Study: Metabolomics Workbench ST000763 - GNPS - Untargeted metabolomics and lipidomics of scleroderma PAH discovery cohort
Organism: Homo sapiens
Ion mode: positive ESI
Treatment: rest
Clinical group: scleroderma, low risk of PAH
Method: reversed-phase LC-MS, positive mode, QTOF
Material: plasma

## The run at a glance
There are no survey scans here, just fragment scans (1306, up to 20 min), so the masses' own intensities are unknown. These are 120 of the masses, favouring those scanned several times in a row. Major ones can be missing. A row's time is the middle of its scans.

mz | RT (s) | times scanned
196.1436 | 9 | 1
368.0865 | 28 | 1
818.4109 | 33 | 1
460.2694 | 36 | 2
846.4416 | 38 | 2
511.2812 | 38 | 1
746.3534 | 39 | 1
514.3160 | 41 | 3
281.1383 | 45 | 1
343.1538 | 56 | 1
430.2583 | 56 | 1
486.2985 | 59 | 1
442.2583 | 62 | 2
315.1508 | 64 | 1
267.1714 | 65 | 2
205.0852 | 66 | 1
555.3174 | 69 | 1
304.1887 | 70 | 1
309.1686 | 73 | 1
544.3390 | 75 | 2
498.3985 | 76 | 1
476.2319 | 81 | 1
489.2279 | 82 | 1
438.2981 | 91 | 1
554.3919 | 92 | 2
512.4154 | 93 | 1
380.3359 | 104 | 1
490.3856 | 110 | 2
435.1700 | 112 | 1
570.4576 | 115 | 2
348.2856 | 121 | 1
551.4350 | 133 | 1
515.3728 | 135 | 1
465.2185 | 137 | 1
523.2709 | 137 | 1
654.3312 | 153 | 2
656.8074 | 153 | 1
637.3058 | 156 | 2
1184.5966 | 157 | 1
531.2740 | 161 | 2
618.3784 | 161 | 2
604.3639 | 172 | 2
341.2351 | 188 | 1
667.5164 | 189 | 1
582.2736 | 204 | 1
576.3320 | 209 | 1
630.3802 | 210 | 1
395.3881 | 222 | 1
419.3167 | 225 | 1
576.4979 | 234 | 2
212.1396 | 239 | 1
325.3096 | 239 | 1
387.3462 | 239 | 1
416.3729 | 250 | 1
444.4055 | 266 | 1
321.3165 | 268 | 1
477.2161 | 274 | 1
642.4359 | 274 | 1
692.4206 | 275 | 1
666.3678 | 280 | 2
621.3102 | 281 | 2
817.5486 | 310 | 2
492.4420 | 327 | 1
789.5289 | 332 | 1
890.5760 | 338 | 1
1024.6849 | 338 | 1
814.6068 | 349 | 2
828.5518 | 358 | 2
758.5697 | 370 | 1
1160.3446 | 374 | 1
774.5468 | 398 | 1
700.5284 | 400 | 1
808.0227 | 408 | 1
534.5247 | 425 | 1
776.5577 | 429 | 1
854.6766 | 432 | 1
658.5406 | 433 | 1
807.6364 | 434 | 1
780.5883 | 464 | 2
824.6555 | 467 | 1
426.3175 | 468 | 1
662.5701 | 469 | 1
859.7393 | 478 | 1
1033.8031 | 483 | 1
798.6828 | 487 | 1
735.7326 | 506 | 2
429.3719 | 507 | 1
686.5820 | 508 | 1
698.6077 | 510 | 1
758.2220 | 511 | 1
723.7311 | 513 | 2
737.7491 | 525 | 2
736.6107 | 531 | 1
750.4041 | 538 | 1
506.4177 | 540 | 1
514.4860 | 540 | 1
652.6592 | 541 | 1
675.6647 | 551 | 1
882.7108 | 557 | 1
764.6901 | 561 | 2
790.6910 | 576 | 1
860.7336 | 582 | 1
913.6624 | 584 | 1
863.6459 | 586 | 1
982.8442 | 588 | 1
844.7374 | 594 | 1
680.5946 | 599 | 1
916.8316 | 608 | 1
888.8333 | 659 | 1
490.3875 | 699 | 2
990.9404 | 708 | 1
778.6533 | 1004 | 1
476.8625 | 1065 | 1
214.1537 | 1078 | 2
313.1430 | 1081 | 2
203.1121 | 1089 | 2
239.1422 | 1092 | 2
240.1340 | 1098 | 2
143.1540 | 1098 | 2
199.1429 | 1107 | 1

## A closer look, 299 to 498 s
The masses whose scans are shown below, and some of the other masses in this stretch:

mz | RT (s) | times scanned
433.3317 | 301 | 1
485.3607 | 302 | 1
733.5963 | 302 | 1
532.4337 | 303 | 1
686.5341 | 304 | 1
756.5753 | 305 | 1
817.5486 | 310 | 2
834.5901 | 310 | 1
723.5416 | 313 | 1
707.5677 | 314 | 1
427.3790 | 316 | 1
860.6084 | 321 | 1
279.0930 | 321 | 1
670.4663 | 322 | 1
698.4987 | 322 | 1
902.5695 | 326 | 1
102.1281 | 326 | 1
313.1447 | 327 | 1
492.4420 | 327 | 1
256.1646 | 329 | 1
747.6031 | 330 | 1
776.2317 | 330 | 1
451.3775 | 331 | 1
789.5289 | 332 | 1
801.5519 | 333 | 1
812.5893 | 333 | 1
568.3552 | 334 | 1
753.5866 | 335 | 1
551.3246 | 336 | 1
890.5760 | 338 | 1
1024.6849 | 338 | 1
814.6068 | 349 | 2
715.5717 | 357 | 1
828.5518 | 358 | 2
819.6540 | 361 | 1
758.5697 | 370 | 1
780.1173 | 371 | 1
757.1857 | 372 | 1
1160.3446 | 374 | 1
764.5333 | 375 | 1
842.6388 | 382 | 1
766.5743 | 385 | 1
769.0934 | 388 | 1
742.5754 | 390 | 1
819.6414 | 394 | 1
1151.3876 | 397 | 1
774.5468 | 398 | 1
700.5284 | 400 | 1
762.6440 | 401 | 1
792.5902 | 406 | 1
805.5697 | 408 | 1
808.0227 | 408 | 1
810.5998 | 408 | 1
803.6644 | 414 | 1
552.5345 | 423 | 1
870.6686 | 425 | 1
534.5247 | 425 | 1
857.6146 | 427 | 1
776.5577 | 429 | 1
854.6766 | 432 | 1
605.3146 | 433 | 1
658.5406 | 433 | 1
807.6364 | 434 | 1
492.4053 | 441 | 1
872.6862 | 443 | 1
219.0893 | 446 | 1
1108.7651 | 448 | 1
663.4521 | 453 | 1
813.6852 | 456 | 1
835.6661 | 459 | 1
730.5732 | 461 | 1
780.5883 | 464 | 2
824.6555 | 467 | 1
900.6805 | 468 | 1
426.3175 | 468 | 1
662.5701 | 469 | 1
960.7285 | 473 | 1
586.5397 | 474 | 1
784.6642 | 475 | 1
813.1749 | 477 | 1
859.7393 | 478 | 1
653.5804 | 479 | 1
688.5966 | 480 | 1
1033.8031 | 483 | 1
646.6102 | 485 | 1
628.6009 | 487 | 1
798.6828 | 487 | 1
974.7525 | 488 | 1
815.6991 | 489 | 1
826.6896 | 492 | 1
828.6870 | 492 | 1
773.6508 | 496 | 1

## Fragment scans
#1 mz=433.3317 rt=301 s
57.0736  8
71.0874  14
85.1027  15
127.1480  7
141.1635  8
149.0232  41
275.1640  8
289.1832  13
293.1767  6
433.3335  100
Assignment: C27H45O4+; most likely C27H44O4 as [M+H]+. No structure assigned. This scan alone may not settle the call. (p = 0.78).
Chance of each structure for C27H44O4 [M+H]+:
CC(CCCOC(=O)c1ccccc1C(=O)OCCC(C)CC(C)(C)C)CC(C)(C)C (in silico) 0.07
CCCOC(=O)CCC(C)C1CCC2C3CCC4CC(=O)CCC4(C)C3CC(O)C12C 0.04
CC(C)CCCCCCCOC(=O)c1ccccc1C(=O)OCCCCCCC(C)C 0.03
other 0.86
Peak formulas, by exact mass:
m/z 433.3335 C27H45O4+ precursor
m/z 293.1767 C17H25O4+
m/z 275.1640 C17H23O3+
m/z 149.0232 C8H5O3+
m/z 141.1635 C10H21+
m/z 127.1480 C9H19+

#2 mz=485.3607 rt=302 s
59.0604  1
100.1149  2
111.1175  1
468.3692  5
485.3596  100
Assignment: Composition C29H50NaO4+; not identified further. This ion alone may not settle the call.

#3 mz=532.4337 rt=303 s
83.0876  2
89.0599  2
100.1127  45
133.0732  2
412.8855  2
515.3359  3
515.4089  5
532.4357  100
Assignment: Precursor loses NH3 to 515.4089. By mass alone: 100.1127 C6H14N+. Candidate ion formulas, none certain: C33H58NO4+ 0.53. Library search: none.

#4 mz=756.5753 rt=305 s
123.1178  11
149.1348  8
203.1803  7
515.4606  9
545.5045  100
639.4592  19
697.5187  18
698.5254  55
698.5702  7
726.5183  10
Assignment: Tentative composition C46H78NO7+. This scan alone may not settle the call. (p = 0.74).
Peak formulas, by exact mass:
m/z 698.5702 C44H76NO5+ loss of C2H2O2
m/z 515.4606 C38H59+
m/z 203.1803 C15H23+
m/z 123.1178 C9H15+

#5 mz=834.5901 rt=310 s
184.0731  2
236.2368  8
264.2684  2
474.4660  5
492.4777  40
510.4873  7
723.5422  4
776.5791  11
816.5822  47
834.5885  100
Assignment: Precursor loses H2O to 816.5822, C12H20O10 to 510.4873. No formula scored well. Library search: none.

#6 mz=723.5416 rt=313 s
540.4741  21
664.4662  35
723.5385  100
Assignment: A weak lead: SM 34:2;O2, C39H77N2O6P, [M+Na]+. (p = 0.55).
Peak formulas, by exact mass:
m/z 723.5385 C39H77N2NaO6P+ precursor
m/z 664.4662 C36H68NNaO6P+ loss of C3H9N
m/z 540.4741 C34H63NNaO2+

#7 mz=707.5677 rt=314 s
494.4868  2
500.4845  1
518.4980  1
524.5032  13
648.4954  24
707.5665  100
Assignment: Precursor loses C3H9N to 648.4954. Candidate ion formulas, none certain: C38H80N2O7P+ 0.30. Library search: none.

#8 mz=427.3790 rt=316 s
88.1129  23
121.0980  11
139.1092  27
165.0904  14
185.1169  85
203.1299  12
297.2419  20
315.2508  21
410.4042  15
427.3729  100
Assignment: By mass alone: 88.1129 C5H14N+. No formula scored well. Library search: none.

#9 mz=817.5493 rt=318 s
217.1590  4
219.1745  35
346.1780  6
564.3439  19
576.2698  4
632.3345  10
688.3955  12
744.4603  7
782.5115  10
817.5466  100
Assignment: C48H73N4O7+; most likely C48H69N3O7 as [M+NH4]+. No structure assigned. (p = 0.73). Class: Benzene and substituted derivatives.
Chance of each structure for C48H69N3O7 [M+NH4]+:
CC(C)(C)c1cc(Cn2c(=O)n(Cc3cc(C(C)(C)C)c(O)c(C(C)(C)C)c3)c(=O)n(C(O)c3cc(C(C)(C)C)c(O)c(C(C)(C)C)c3)c2=O)cc(C(C)(C)C)c1O (in silico) 0.12
CC(C)(C)c1cc(Cn2c(=O)n(Cc3cc(C(C)(C)C)c(O)c(C(C)(C)C)c3)c(=O)n(Cc3cc(C(C)(C)C)c(O)c(C(C)(C)CO)c3)c2=O)cc(C(C)(C)C)c1O (in silico) 0.04
other 0.84
Peak formulas, by exact mass:
m/z 817.5466 C48H73N4O7+ precursor
m/z 782.5115 C48H68N3O6+ loss of H2O + NH3
m/z 744.4603 C44H62N3O7+ loss of C4H11N
m/z 688.3955 C40H54N3O7+
m/z 632.3345 C36H46N3O7+
m/z 576.2698 C32H38N3O7+
m/z 564.3439 C33H46N3O5+
m/z 219.1745 C15H23O+
m/z 217.1590 C15H21O+

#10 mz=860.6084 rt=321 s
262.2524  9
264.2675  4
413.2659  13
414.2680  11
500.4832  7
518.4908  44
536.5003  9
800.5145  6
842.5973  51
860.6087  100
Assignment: Composition C46H86NO13+; not identified further. This scan alone may not settle the call.

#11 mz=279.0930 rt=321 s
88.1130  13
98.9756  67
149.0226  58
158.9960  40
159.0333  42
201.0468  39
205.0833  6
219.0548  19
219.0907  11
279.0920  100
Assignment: Precursor loses C6H6 to 201.0468. No formula scored well. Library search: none.

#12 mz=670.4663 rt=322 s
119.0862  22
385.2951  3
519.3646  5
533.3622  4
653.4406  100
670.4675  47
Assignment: C40H64NO7+; most likely C40H60O7 as [M+NH4]+. No structure assigned. (p = 0.79).
Peak formulas, by exact mass:
m/z 670.4675 C40H64NO7+ precursor
m/z 653.4406 C40H61O7+ loss of NH3
m/z 119.0862 C9H11+

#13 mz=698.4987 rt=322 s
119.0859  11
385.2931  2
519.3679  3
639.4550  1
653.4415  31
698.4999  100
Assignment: Precursor loses C2H7N to 653.4415. By mass alone: 119.0859 C9H11+. No formula scored well. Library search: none.

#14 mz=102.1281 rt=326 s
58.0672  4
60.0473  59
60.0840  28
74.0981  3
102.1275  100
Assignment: Tentative composition C6H16N+.

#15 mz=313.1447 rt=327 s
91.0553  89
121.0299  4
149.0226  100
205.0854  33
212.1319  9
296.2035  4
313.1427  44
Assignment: Tentative composition C19H21O4+. This scan alone may not settle the call. (p = 0.89).
Peak formulas, by exact mass:
m/z 313.1427 C19H21O4+ precursor
m/z 205.0854 C12H13O3+
m/z 91.0553 C7H7+

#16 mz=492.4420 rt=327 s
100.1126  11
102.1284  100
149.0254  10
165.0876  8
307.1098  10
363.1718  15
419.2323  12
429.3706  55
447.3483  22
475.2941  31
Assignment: By mass alone: 102.1284 C6H16N+, 100.1126 C6H14N+. No formula scored well. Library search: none.

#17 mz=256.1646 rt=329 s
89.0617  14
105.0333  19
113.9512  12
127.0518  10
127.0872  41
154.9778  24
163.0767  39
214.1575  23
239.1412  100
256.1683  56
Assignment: By mass alone: 127.0872 C6H11N2O+. No formula scored well. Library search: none.

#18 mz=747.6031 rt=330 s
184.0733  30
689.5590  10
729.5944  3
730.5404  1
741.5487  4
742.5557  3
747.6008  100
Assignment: Precursor loses H2O to 729.5944. Candidate ion formulas, none certain: C41H84N2O7P+ 0.22. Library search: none.

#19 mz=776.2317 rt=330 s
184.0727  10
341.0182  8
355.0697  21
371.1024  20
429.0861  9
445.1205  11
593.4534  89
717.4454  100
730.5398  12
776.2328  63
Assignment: Likely siloxane background ion. This scan alone may not settle the call. (p = 0.93)

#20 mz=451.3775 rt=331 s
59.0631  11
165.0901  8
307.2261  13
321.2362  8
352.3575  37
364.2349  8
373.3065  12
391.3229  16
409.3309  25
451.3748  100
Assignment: Precursor loses C3H6 to 409.3309. No formula scored well. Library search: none.

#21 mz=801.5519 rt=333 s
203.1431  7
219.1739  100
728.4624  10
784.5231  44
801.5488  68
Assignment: [M+NH4]+ of C48H69N3O6; best candidate, uncertain: Irganox 3114, CC(C)(C)c1cc(Cn2c(=O)n(Cc3cc(C(C)(C)C)c(O)c(C(C)(C)C)c3)c(=O)n(Cc3cc(C(C)(C)C)c(O)c(C(C)(C)C)c3)c2=O)cc(C(C)(C)C)c1O. (p = 0.66). Class: Benzene and substituted derivatives.
Chance of each structure for C48H69N3O6 [M+NH4]+:
Irganox 3114, CC(C)(C)c1cc(Cn2c(=O)n(Cc3cc(C(C)(C)C)c(O)c(C(C)(C)C)c3)c(=O)n(Cc3cc(C(C)(C)C)c(O)c(C(C)(C)C)c3)c2=O)cc(C(C)(C)C)c1O 0.66
other 0.34
Peak formulas, by exact mass:
m/z 801.5488 C48H73N4O6+ precursor
m/z 784.5231 C48H70N3O6+ loss of NH3
m/z 728.4624 C44H62N3O6+ loss of C4H11N
m/z 219.1739 C15H23O+
m/z 203.1431 C14H19O+

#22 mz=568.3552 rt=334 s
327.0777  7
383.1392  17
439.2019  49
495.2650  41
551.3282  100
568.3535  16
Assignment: C34H51NO4P+; most likely C34H47O4P as [M+NH4]+. No structure assigned. (p = 0.90).
Chance of each structure for C34H47O4P [M+NH4]+:
bis(2,4-ditert-butylphenyl) phenyl phosphate, CC(C)(C)c1ccc(OP(=O)(Oc2ccccc2)Oc2ccc(C(C)(C)C)cc2C(C)(C)C)c(C(C)(C)C)c1 0.22
CC(C)(C)c1ccc(OP(=O)(Oc2ccc(C(C)(C)C)cc2)Oc2ccc(C(C)(C)C)cc2C(C)(C)C)cc1 (in silico) 0.12
other 0.66
Peak formulas, by exact mass:
m/z 568.3535 C34H51NO4P+ precursor
m/z 551.3282 C34H48O4P+ loss of NH3
m/z 495.2650 C30H40O4P+ loss of C4H11N
m/z 439.2019 C26H32O4P+
m/z 327.0777 C18H16O4P+

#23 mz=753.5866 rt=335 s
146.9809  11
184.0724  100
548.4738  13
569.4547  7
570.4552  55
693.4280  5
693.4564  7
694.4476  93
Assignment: Tentative composition C43H82N2O6P+.

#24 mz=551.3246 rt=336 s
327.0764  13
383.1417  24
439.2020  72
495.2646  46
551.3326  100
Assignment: Tentative composition C34H48O4P+. This scan alone may not settle the call. (p = 0.75).
Chance of each structure for C34H47O4P [M+H]+:
bis(2,4-ditert-butylphenyl) phenyl phosphate, CC(C)(C)c1ccc(OP(=O)(Oc2ccccc2)Oc2ccc(C(C)(C)C)cc2C(C)(C)C)c(C(C)(C)C)c1 0.34
other 0.66
Peak formulas, by exact mass:
m/z 551.3326 C34H48O4P+ precursor
m/z 495.2646 C30H40O4P+ loss of C4H8
m/z 439.2020 C26H32O4P+
m/z 383.1417 C22H24O4P+

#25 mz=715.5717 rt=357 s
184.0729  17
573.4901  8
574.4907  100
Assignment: Tentative composition C40H80N2O6P+.

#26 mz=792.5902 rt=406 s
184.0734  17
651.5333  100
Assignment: A weak lead: PC O-38:6, C46H82NO7P, [M+H]+. (p = 0.58).
Peak formulas, by exact mass:
m/z 184.0734 C5H15NO4P+

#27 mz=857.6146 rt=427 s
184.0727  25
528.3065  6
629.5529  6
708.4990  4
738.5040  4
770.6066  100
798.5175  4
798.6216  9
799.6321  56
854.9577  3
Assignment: Tentative composition C48H87N2NaO7P+. This ion alone may not settle the call. (p = 0.71).
Peak formulas, by exact mass:
m/z 528.3065 C25H48NNaO7P+

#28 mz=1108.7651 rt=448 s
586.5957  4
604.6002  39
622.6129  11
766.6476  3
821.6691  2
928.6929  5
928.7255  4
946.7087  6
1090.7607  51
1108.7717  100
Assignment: C58H110NO18+; most likely C58H109NO18 as [M+H]+. No structure assigned. (p = 0.97). Class: Sphingolipids.
Chance of each structure for C58H109NO18 [M+H]+:
CCCCCCCCCCCCCC=CC(O)C(COC1OC(COC2OC(CO)C(OC3OC(CO)C(O)C(O)C3O)C(O)C2O)C(O)C(O)C1O)NC(=O)CCCCCCCCCCCCCCCCCCCCC 0.14
CCCCCCCCCCCCCC=CC(O)C(COC1OC(CO)C(OC2OC(CO)C(OC3OC(CO)C(O)C(O)C3O)C(O)C2O)C(O)C1O)NC(=O)CCCCCCCCCCCCCCCCCCCCC 0.09
CCCCCCCCCCCCCCCCCCCCCCCCCCCCCCCCCC=CC(O)C(COC1OC(CO)C(OC2OC(CO)C(OC3OC(CO)C(O)C(O)C3O)C(O)C2O)C(O)C1O)NC(C)=O 0.05
iGb3Cer d18:1/22:0, CCCCCCCCCCCCCC=CC(O)C(COC1OC(CO)C(OC2OC(CO)C(O)C(OC3OC(CO)C(O)C(O)C3O)C2O)C(O)C1O)NC(=O)CCCCCCCCCCCCCCCCCCCCC 0.04
other 0.68
Peak formulas, by exact mass:
m/z 1108.7717 C58H110NO18+ precursor
m/z 1090.7607 C58H108NO17+ loss of H2O
m/z 946.7087 C48H100NO16+
m/z 928.7255 C56H98NO9+
m/z 821.6691 C46H93O11+
m/z 622.6129 C40H80NO3+

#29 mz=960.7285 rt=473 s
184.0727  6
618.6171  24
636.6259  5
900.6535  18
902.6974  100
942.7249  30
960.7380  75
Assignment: C53H102NO13+; most likely C53H101NO13 as [M+H]+. No structure assigned. (p = 0.99). Class: Sphingolipids.
Peak formulas, by exact mass:
m/z 960.7380 C53H102NO13+ precursor
m/z 942.7249 C53H100NO12+ loss of H2O
m/z 902.6974 C50H96NO12+ loss of C3H6O
m/z 900.6535 C50H92O13+•
m/z 618.6171 C41H80NO2+

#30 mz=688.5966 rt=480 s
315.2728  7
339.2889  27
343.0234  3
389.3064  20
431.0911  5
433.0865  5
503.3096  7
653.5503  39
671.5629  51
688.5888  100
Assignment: Candidate ion formulas, none certain: C42H78N3O4+ 0.16. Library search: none.

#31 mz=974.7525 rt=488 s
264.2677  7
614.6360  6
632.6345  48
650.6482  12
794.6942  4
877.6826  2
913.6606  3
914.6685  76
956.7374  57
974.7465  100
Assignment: C54H104NO13+; most likely C54H103NO13 as [M+H]+. No structure assigned. (p = 0.99). Class: Sphingolipids.
Peak formulas, by exact mass:
m/z 974.7465 C54H104NO13+ precursor
m/z 956.7374 C54H102NO12+ loss of H2O
m/z 914.6685 C51H94O13+•
m/z 650.6482 C42H84NO3+
m/z 632.6345 C42H82NO2+
m/z 264.2677 C18H34N+

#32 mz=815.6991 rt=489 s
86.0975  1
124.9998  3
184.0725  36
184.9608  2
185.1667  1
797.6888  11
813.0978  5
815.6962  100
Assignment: [M+H]+ of SM 42:1;O2, C47H95N2O6P (rule-based lipid annotation). Sum composition; the individual chains are not resolved.
Peak formulas, by exact mass:
m/z 815.6962 C47H96N2O6P+ precursor
m/z 797.6888 C47H94N2O5P+ loss of H2O
m/z 124.9998 C2H6O4P+

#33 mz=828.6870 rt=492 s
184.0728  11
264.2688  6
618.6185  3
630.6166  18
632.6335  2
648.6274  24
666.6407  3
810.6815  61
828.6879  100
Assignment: C48H93NO9, seen as [M+H]+: HexCer 42:1;O3. Sum composition; the individual chains are not resolved. Class: hexosylceramide.
Peak formulas, by exact mass:
m/z 828.6879 C48H94NO9+ precursor
m/z 810.6815 C48H92NO8+ loss of H2O
m/z 648.6274 C42H82NO3+
m/z 632.6335 C42H82NO2+
m/z 630.6166 C42H80NO2+
m/z 618.6185 C41H80NO2+
m/z 264.2688 C18H34N+

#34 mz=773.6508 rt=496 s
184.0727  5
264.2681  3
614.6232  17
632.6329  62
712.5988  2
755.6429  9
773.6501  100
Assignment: Composition C44H90N2O6P+; not identified further. (p = 1.00). Class: Organic phosphoric acids and derivatives.
Peak formulas, by exact mass:
m/z 773.6501 C44H90N2O6P+ precursor
m/z 755.6429 C44H88N2O5P+ loss of H2O
m/z 712.5988 C42H83NO5P+ loss of C2H7NO
m/z 632.6329 C42H82NO2+
m/z 614.6232 C42H80NO+
m/z 264.2681 C18H34N+
m/z 184.0727 C5H15NO4P+

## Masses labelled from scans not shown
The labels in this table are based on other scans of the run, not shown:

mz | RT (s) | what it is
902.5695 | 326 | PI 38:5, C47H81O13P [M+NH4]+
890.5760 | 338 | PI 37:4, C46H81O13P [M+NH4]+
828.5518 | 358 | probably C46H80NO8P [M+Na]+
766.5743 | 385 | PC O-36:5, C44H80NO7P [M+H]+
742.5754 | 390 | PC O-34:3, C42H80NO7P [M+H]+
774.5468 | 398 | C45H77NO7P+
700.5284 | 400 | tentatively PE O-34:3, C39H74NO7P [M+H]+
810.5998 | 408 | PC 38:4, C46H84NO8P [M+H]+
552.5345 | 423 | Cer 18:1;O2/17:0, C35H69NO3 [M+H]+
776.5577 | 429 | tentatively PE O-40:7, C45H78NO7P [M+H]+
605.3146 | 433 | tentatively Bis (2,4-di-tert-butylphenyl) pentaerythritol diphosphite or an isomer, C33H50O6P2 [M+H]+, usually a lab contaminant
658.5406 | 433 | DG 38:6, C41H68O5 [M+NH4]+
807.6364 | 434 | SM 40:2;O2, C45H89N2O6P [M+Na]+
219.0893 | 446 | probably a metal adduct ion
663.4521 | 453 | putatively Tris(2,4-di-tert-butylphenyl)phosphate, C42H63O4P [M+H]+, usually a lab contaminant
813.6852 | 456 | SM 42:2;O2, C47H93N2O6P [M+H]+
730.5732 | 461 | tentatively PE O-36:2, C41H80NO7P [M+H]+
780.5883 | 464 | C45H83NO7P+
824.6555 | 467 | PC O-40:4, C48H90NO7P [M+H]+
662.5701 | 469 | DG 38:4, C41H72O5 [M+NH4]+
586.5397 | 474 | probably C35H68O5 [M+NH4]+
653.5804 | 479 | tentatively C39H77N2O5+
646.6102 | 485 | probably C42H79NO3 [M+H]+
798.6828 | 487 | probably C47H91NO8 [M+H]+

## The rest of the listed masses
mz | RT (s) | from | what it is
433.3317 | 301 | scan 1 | probably C27H44O4 [M+H]+
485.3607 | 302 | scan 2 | probably C29H50NaO4+
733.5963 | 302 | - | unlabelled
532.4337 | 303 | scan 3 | unlabelled
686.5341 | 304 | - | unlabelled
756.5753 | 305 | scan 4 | tentatively C46H78NO7+
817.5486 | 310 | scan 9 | probably C48H69N3O7 [M+NH4]+
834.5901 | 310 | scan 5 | unlabelled
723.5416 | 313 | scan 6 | tentatively SM 34:2;O2, C39H77N2O6P [M+Na]+
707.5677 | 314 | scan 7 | unlabelled
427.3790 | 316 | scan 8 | unlabelled
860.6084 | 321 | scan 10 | probably C46H86NO13+
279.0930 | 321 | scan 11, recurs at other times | unlabelled (perhaps background, or a peak's tail)
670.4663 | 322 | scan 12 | probably C40H60O7 [M+NH4]+
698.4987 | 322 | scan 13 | unlabelled
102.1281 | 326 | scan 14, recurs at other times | tentatively C6H16N+ (perhaps background, or a peak's tail)
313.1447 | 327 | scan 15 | tentatively C19H21O4+
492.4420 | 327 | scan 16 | unlabelled
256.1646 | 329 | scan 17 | unlabelled
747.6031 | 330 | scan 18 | unlabelled
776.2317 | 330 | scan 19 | probably a siloxane background ion
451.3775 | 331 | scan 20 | unlabelled
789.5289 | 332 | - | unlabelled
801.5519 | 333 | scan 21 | tentatively Irganox 3114, C48H69N3O6 [M+NH4]+, usually a lab contaminant
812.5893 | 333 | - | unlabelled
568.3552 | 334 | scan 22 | probably C34H47O4P [M+NH4]+
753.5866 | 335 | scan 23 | tentatively C43H82N2O6P+
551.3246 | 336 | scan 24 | tentatively C34H48O4P+
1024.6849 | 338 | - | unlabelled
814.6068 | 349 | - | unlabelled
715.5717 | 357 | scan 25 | tentatively C40H80N2O6P+
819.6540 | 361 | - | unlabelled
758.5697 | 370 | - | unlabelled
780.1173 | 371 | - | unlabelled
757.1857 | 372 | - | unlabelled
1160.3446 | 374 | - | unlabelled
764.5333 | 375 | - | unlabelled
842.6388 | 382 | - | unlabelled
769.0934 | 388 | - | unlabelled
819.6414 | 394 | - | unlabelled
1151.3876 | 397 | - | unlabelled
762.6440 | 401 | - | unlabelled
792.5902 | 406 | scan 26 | tentatively PC O-38:6, C46H82NO7P [M+H]+
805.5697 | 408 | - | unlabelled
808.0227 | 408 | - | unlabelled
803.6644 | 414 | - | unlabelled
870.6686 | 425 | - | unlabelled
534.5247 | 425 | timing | probably [M+H-H2O]+ of the molecule that gives 552.5345 (Cer 18:1;O2/17:0)
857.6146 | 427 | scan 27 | tentatively C48H87N2NaO7P+
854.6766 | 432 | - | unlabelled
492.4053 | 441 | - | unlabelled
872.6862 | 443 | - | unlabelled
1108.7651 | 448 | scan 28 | probably C58H109NO18 [M+H]+
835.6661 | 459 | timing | probably [M+Na]+ of the molecule that gives 813.6852 (SM 42:2;O2)
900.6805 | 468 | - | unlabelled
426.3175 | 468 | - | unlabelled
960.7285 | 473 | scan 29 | probably C53H101NO13 [M+H]+
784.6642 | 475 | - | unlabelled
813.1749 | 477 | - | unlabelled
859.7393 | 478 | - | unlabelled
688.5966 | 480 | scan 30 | unlabelled
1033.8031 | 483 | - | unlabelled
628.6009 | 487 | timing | probably [M+H-H2O]+ of the molecule that gives 646.6102 (C42H79NO3)
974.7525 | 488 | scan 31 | probably C54H103NO13 [M+H]+
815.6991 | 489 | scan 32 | SM 42:1;O2, C47H95N2O6P [M+H]+
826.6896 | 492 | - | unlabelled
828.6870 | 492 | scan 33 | putatively HexCer 42:1;O3, C48H93NO9 [M+H]+
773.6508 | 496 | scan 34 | C44H90N2O6P+

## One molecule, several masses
- At 423 s, 2 masses probably come from one molecule, Cer 18:1;O2/17:0 (C35H69NO3): 552.5345 [M+H]+ and 534.5247 [M+H-H2O]+.
- At 456 s, 2 masses probably come from one molecule, SM 42:2;O2 (C47H93N2O6P): 813.6852 [M+H]+ and 835.6661 [M+Na]+.
- At 485 s, 2 masses probably come from one molecule, C42H79NO3: 646.6102 [M+H]+ and 628.6009 [M+H-H2O]+.